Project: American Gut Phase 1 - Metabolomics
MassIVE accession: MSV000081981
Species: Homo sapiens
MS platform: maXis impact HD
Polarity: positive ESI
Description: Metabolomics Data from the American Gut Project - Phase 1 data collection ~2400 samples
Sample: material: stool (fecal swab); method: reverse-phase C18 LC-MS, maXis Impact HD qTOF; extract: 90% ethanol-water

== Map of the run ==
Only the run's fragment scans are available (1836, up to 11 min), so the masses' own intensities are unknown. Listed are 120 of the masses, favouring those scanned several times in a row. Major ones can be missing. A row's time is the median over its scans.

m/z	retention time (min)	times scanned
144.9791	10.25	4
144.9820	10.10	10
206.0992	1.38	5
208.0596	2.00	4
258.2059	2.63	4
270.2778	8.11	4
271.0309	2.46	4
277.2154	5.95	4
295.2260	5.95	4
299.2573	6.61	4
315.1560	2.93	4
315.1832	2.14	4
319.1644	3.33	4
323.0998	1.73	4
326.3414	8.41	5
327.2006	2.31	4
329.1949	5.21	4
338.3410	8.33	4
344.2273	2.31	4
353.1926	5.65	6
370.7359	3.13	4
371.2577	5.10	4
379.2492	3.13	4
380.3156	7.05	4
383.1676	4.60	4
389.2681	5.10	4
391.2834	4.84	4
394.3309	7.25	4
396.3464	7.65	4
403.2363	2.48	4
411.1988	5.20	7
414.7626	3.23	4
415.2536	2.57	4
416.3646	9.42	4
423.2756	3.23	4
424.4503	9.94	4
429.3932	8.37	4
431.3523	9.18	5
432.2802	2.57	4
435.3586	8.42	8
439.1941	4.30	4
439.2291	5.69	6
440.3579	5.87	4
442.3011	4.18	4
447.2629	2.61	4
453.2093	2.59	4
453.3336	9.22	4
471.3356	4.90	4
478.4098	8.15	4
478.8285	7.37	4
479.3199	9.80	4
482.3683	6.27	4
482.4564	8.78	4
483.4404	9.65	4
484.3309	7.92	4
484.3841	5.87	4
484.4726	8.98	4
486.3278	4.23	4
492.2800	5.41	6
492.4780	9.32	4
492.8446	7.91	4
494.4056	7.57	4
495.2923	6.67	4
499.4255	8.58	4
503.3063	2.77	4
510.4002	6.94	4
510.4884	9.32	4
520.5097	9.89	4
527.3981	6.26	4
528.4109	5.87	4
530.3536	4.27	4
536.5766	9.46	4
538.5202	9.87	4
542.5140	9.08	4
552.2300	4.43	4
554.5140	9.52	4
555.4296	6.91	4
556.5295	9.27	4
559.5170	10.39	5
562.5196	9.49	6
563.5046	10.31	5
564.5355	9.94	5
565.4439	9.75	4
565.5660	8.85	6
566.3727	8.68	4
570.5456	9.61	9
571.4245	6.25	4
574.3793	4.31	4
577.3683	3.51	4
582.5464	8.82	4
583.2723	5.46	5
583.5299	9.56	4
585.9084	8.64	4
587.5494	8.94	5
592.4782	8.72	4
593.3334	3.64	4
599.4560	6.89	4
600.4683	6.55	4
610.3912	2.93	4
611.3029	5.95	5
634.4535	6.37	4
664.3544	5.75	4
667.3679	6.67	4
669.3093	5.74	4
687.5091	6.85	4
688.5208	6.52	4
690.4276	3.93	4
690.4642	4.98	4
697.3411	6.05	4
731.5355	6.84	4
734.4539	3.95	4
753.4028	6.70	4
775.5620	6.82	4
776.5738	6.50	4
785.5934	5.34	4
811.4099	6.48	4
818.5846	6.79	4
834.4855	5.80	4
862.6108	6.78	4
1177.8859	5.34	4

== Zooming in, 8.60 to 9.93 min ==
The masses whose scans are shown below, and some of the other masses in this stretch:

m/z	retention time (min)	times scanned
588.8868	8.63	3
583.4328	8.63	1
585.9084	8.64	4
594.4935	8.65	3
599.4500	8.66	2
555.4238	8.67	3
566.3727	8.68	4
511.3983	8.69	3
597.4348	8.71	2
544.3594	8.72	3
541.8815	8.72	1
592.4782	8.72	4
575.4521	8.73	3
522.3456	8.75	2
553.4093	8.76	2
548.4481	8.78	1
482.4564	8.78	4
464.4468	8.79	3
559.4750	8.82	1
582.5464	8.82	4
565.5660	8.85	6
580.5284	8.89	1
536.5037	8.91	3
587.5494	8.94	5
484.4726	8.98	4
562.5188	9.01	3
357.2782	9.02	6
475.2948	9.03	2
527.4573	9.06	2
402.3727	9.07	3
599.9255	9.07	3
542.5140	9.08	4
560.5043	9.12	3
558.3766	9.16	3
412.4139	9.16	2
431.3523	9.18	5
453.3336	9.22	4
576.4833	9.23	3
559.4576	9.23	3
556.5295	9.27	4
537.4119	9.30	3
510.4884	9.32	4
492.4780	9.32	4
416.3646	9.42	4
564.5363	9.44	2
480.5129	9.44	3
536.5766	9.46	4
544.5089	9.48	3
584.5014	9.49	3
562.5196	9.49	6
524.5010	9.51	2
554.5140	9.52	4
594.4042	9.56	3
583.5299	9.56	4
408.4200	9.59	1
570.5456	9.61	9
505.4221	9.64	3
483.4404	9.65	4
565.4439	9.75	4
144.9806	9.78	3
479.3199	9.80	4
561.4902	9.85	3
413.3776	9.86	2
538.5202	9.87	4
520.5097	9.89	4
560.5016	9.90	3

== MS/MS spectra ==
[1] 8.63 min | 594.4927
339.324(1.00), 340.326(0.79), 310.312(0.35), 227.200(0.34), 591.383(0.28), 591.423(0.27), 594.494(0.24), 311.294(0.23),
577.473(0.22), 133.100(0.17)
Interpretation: Tentative composition C32H68NO8+. This ion alone may not settle the call.

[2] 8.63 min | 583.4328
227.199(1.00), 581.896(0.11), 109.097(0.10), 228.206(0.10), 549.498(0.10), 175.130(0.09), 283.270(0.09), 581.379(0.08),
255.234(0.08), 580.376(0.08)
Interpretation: [M+K]+ of C32H64O6; a weak lead is 2-[2-[2-(2-dodecoxyethoxy)ethoxy]ethoxy]ethyl dodecanoate, CCCCCCCCCCCCOCCOCCOCCOCCOC(=O)CCCCCCCCCCC or something close to it. This scan alone may not settle the call. Estimated probability 0.69.
Peak formulas, by exact mass:
- 227.199: C14H27O2+

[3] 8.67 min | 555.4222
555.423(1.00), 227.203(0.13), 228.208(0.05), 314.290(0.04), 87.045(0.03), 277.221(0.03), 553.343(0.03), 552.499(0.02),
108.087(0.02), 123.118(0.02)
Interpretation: Tentative composition C30H60NaO7+.

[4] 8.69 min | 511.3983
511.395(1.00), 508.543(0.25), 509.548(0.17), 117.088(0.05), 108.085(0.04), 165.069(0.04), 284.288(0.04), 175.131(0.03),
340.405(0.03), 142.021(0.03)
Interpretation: Tentative composition C28H56NaO6+. This scan alone may not settle the call.

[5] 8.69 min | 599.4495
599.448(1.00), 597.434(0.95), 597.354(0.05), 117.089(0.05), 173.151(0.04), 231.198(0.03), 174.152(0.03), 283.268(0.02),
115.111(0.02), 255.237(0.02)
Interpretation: Tentative composition C32H64NaO8+. This ion alone may not settle the call.

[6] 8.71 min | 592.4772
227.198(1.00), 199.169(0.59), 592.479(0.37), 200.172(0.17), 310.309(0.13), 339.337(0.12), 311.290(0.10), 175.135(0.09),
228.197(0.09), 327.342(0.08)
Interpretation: Tentative composition C32H66NO8+. Estimated probability 0.61.
Peak formulas, by exact mass:
- 199.169: C12H23O2+
- 227.198: C14H27O2+
- 310.309: C20H40NO+
- 592.479: precursor

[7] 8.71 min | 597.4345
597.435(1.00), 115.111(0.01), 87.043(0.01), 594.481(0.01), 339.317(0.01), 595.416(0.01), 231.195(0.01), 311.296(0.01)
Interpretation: Tentative composition C32H62NaO8+. This ion alone may not settle the call. Estimated probability 0.71.
Peak formulas, by exact mass:
- 87.043: C4H7O2+
- 115.111: C7H15O+
- 231.195: C13H27O3+
- 597.435: precursor

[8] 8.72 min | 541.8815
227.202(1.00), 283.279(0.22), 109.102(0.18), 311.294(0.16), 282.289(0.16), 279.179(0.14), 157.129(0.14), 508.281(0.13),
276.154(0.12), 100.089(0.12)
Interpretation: Fragments with one fitting formula: 109.102 C8H13+.

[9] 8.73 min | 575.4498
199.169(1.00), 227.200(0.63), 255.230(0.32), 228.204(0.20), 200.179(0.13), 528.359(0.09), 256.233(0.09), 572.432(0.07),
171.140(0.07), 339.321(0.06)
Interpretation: Tentative composition C32H63O8+. Estimated probability 0.81.
Ranked candidates for C32H62O8 [M+H]+:
- CCCCCCCCCCCC(=O)OCCOCCOCCOCCOCCOC(=O)CCCCCCCCC 0.14
- other 0.86
Peak formulas, by exact mass:
- 199.169: C12H23O2+
- 227.200: C14H27O2+
- 255.230: C16H31O2+

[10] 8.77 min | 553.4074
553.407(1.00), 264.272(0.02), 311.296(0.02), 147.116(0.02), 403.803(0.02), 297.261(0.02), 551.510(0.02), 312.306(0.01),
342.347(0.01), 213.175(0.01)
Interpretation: Tentative composition C30H58NaO7+. This scan alone may not settle the call.

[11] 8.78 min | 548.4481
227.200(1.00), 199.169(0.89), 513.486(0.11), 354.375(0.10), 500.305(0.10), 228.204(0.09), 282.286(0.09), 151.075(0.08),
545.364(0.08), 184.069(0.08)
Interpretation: Tentative composition C30H62NO7+. This scan alone may not settle the call. Estimated probability 0.80.
Peak formulas, by exact mass:
- 151.075: C9H11O2+
- 199.169: C12H23O2+
- 227.200: C14H27O2+

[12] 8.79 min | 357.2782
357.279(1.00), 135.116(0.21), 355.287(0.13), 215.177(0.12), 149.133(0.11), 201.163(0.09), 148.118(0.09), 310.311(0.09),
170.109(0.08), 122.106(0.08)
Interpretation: Composition C24H37O2+; not identified further.

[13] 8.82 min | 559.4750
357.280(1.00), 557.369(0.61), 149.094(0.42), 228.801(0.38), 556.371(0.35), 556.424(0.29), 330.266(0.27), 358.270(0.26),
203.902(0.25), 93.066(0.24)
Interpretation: Tentative composition C36H63O4+. This scan alone may not settle the call. Some main peaks are unassigned, so the spectrum may be mixed.

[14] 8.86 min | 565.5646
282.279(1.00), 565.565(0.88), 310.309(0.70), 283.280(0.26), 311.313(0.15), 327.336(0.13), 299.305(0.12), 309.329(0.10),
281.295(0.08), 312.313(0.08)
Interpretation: [M+H]+ of C36H72N2O2; probably N-[2-(hexadecanoylamino)ethyl]octadecanamide, CCCCCCCCCCCCCCCCCC(=O)NCCNC(=O)CCCCCCCCCCCCCCC or a near isomer. Estimated probability 0.71.
Peak formulas, by exact mass:
- 281.295: C18H37N2+
- 282.279: C18H36NO+
- 299.305: C18H39N2O+
- 310.309: C20H40NO+
- 327.336: C20H43N2O+
- 565.565: precursor

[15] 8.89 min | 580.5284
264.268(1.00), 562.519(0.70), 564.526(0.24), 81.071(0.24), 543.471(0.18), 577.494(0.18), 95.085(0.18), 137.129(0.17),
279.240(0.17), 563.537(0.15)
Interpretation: Composition C36H70NO4+; not identified further.

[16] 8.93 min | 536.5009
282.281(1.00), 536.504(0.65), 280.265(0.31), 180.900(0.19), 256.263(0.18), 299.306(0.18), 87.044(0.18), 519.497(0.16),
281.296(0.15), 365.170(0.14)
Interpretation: Composition C34H66NO3+; not identified further. This scan alone may not settle the call.

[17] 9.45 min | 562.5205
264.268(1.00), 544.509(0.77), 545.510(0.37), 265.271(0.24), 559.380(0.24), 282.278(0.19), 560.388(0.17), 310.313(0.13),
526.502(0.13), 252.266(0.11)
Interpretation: Lipid: Cer 18:1;O2/18:2 (C36H67NO3, [M+H]+). Double-bond positions are not determined.
Peak formulas, by exact mass:
- 252.266: C17H34N+
- 264.268: C18H34N+
- 282.278: C18H36NO+
- 544.509: C36H66NO2+ (loss of H2O)

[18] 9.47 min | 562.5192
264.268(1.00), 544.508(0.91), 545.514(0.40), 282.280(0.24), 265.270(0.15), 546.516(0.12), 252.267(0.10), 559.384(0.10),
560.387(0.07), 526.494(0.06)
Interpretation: Lipid: Cer 18:1;O2/18:2 (C36H67NO3, [M+H]+).
Peak formulas, by exact mass:
- 252.267: C17H34N+
- 264.268: C18H34N+
- 282.280: C18H36NO+
- 526.494: C36H64NO+ (loss of 2 H2O)
- 544.508: C36H66NO2+ (loss of H2O)

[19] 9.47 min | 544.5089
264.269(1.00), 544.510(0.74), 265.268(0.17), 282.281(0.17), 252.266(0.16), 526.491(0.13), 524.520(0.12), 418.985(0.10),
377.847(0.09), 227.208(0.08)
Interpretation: Comes out with scan 17, and the two masses fit one molecule, C36H67NO3, as [M+H]+ there and [M+H-H2O]+ here. That would make the ion C36H66NO2+.
Peak formulas, by exact mass:
- 252.266: C17H34N+
- 264.269: C18H34N+
- 544.510: precursor

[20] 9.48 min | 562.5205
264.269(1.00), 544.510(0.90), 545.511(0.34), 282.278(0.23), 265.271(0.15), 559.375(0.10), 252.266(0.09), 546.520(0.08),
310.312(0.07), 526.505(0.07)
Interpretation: [M+H]+ of Cer 18:1;O2/18:2, C36H67NO3 (rule-based lipid annotation). Double-bond positions are not determined.
Peak formulas, by exact mass:
- 252.266: C17H34N+
- 264.269: C18H34N+
- 282.278: C18H36NO+
- 544.510: C36H66NO2+ (loss of H2O)

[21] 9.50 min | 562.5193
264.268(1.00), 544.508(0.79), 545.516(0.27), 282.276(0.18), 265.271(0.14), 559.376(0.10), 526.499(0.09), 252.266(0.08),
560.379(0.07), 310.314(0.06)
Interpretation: Level 3: Cer 18:1;O2/18:2 | C36H67NO3 | [M+H]+.
Peak formulas, by exact mass:
- 252.266: C17H34N+
- 264.268: C18H34N+
- 282.276: C18H36NO+
- 526.499: C36H64NO+ (loss of 2 H2O)
- 544.508: C36H66NO2+ (loss of H2O)
- 545.516: C36H67NO2+•

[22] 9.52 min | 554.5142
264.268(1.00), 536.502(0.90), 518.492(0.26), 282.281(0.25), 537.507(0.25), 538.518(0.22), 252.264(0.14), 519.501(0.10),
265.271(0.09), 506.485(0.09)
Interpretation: Ion C34H68NO4+, likely [M+H]+ of C34H67NO4; structure open. Estimated probability 0.97. Class: Organooxygen compounds.
Peak formulas, by exact mass:
- 264.268: C18H34N+
- 518.492: C34H64NO2+ (loss of 2 H2O)
- 536.502: C34H66NO3+ (loss of H2O)

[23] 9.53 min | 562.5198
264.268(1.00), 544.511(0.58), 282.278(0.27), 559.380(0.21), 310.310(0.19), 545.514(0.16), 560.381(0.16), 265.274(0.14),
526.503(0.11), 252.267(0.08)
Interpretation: Lipid: Cer 18:1;O2/18:2 (C36H67NO3, [M+H]+).
Peak formulas, by exact mass:
- 252.267: C17H34N+
- 264.268: C18H34N+
- 282.278: C18H36NO+
- 310.310: C20H40NO+

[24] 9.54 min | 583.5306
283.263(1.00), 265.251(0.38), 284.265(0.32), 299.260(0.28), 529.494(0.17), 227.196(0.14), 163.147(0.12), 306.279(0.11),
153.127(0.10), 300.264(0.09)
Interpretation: Ion C36H71O5+, likely [M+H]+ of C36H70O5; structure open. Estimated probability 0.93. Class: Fatty Acyls.
Ranked candidates for C36H70O5 [M+H]+:
- 12-(12-hydroxyoctadecanoyloxy)octadecanoic acid, CCCCCCC(O)CCCCCCCCCCC(=O)OC(CCCCCC)CCCCCCCCCCC(=O)O 0.13
- 12-(7-hydroxyoctadecanoyloxy)octadecanoic acid, CCCCCCCCCCCC(O)CCCCCC(=O)OC(CCCCCC)CCCCCCCCCCC(=O)O 0.06
- other 0.81
Peak formulas, by exact mass:
- 153.127: C10H17O+
- 163.147: C12H19+
- 265.251: C18H33O+
- 283.263: C18H35O2+
- 529.494: C36H65O2+ (loss of 3 H2O)

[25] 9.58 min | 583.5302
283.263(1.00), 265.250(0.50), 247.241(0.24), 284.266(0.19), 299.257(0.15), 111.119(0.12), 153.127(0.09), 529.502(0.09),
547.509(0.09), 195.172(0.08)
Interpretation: Ion C36H71O5+, likely [M+H]+ of C36H70O5; structure open. Estimated probability 0.92. Class: Fatty Acyls.
Ranked candidates for C36H70O5 [M+H]+:
- 12-(12-hydroxyoctadecanoyloxy)octadecanoic acid, CCCCCCC(O)CCCCCCCCCCC(=O)OC(CCCCCC)CCCCCCCCCCC(=O)O 0.13
- 12-(7-hydroxyoctadecanoyloxy)octadecanoic acid, CCCCCCCCCCCC(O)CCCCCC(=O)OC(CCCCCC)CCCCCCCCCCC(=O)O 0.06
- other 0.81
Peak formulas, by exact mass:
- 153.127: C10H17O+
- 195.172: C13H23O+
- 247.241: C18H31+
- 265.250: C18H33O+
- 283.263: C18H35O2+
- 299.257: C18H35O3+
- 547.509: C36H67O3+ (loss of 2 H2O)

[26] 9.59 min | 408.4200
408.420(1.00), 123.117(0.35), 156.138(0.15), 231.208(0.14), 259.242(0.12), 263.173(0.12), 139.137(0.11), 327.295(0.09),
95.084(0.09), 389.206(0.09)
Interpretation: Fragments with one fitting formula: 123.117 C9H15+.

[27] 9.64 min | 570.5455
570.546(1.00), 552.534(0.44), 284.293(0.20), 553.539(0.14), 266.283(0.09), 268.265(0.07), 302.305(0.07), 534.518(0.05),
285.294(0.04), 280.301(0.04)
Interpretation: [M+H]+ of Cer 35:0;O3, C35H71NO4. Estimated probability 0.94.
Peak formulas, by exact mass:
- 266.283: C18H36N+
- 284.293: C18H38NO+
- 302.305: C18H40NO2+
- 552.534: C35H70NO3+ (loss of H2O)
- 570.546: precursor

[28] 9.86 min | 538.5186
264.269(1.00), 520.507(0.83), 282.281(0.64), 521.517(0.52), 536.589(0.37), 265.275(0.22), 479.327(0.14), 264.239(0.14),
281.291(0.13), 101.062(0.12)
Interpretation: Cer 18:1;O2/16:0, C34H67NO3, [M+H]+; ceramide by its class-specific fragments.
Peak formulas, by exact mass:
- 264.269: C18H34N+
- 520.507: C34H66NO2+ (loss of H2O)

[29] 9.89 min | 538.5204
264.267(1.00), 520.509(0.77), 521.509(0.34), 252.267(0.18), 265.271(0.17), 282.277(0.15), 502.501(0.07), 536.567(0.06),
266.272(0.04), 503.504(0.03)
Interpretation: Level 3: Cer 18:1;O2/16:0 | C34H67NO3 | [M+H]+.
Peak formulas, by exact mass:
- 252.267: C17H34N+
- 264.267: C18H34N+
- 282.277: C18H36NO+
- 520.509: C34H66NO2+ (loss of H2O)

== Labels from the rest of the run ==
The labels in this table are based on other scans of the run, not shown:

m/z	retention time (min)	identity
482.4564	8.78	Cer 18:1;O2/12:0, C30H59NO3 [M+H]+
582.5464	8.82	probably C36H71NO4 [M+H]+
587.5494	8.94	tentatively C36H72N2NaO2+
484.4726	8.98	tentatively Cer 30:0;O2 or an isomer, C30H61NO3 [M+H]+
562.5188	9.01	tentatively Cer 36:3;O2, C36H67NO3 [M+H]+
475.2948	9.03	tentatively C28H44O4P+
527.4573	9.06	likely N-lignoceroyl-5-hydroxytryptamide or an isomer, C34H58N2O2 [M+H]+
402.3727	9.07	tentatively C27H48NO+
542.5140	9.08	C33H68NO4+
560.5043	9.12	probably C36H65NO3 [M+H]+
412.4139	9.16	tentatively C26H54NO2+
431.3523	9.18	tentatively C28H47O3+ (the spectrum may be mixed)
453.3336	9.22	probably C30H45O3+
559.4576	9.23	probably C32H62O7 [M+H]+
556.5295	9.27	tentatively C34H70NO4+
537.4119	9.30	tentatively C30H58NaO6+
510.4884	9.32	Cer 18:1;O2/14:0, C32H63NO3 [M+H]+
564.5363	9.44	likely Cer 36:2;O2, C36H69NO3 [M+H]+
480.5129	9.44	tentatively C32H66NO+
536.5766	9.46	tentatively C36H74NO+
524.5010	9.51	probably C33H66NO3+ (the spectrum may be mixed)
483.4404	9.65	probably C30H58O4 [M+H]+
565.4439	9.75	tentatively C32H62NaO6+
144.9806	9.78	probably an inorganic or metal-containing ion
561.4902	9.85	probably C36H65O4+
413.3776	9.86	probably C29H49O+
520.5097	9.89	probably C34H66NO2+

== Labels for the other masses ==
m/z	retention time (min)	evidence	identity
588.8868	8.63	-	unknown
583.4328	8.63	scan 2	tentatively 2-[2-[2-(2-dodecoxyethoxy)ethoxy]ethoxy]ethyl dodecanoate or an isomer, C32H64O6 [M+K]+, usually a lab contaminant
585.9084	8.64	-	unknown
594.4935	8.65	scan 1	tentatively C32H68NO8+
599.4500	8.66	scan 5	tentatively C32H64NaO8+
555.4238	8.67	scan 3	tentatively C30H60NaO7+
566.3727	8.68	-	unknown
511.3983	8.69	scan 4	tentatively C28H56NaO6+
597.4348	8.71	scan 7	tentatively C32H62NaO8+
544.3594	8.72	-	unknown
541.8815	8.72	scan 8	unknown
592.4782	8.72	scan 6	tentatively C32H66NO8+
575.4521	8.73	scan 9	tentatively C32H63O8+
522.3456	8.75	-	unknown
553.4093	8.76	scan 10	tentatively C30H58NaO7+
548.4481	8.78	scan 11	tentatively C30H62NO7+
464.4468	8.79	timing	probably [M+H-H2O]+ of the molecule that gives 482.4564 (Cer 18:1;O2/12:0)
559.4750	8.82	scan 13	tentatively C36H63O4+ (the spectrum may be mixed)
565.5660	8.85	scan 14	likely N-[2-(hexadecanoylamino)ethyl]octadecanamide or an isomer, C36H72N2O2 [M+H]+, usually a lab contaminant
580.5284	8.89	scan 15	probably C36H70NO4+
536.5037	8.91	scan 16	probably C34H66NO3+
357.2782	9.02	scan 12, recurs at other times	probably C24H37O2+ (perhaps background, or a peak's tail)
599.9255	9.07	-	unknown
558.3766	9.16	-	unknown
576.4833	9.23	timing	probably [M+NH4]+ of the molecule that gives 559.4576 (C32H62O7)
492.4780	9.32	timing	probably [M+H-H2O]+ of the molecule that gives 510.4884 (Cer 18:1;O2/14:0)
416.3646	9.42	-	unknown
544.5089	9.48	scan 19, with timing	probably [M+H-H2O]+ of the molecule that gives 562.5196 (Cer 18:1;O2/18:2)
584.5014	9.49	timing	probably [M+Na]+ of the molecule that gives 562.5196 (Cer 18:1;O2/18:2)
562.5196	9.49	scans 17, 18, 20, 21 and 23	Cer 18:1;O2/18:2, C36H67NO3 [M+H]+
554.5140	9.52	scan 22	probably C34H67NO4 [M+H]+
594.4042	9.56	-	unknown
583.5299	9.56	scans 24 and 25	probably C36H70O5 [M+H]+
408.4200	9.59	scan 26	unknown
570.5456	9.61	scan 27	Cer 35:0;O3, C35H71NO4 [M+H]+
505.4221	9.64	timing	probably [M+Na]+ of the molecule that gives 483.4404 (C30H58O4)
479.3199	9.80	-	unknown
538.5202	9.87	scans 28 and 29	Cer 18:1;O2/16:0, C34H67NO3 [M+H]+
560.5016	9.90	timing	probably [M+Na]+ of the molecule that gives 538.5202 (Cer 18:1;O2/16:0)

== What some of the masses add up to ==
- At 8.78 min, 2 masses probably come from one molecule, Cer 18:1;O2/12:0 (C30H59NO3): 482.4564 [M+H]+ and 464.4468 [M+H-H2O]+.
- At 9.23 min, 2 masses probably come from one molecule, C32H62O7: 559.4576 [M+H]+ and 576.4833 [M+NH4]+.
- At 9.32 min, 2 masses probably come from one molecule, Cer 18:1;O2/14:0 (C32H63NO3): 510.4884 [M+H]+ and 492.4780 [M+H-H2O]+.
- At 9.49 min, 3 masses probably come from one molecule, Cer 18:1;O2/18:2 (C36H67NO3): 562.5196 [M+H]+, 584.5014 [M+Na]+ and 544.5089 [M+H-H2O]+.
- At 9.65 min, 2 masses probably come from one molecule, C30H58O4: 483.4404 [M+H]+ and 505.4221 [M+Na]+.
- At 9.87 min, 2 masses probably come from one molecule, Cer 18:1;O2/16:0 (C34H67NO3): 538.5202 [M+H]+ and 560.5016 [M+Na]+.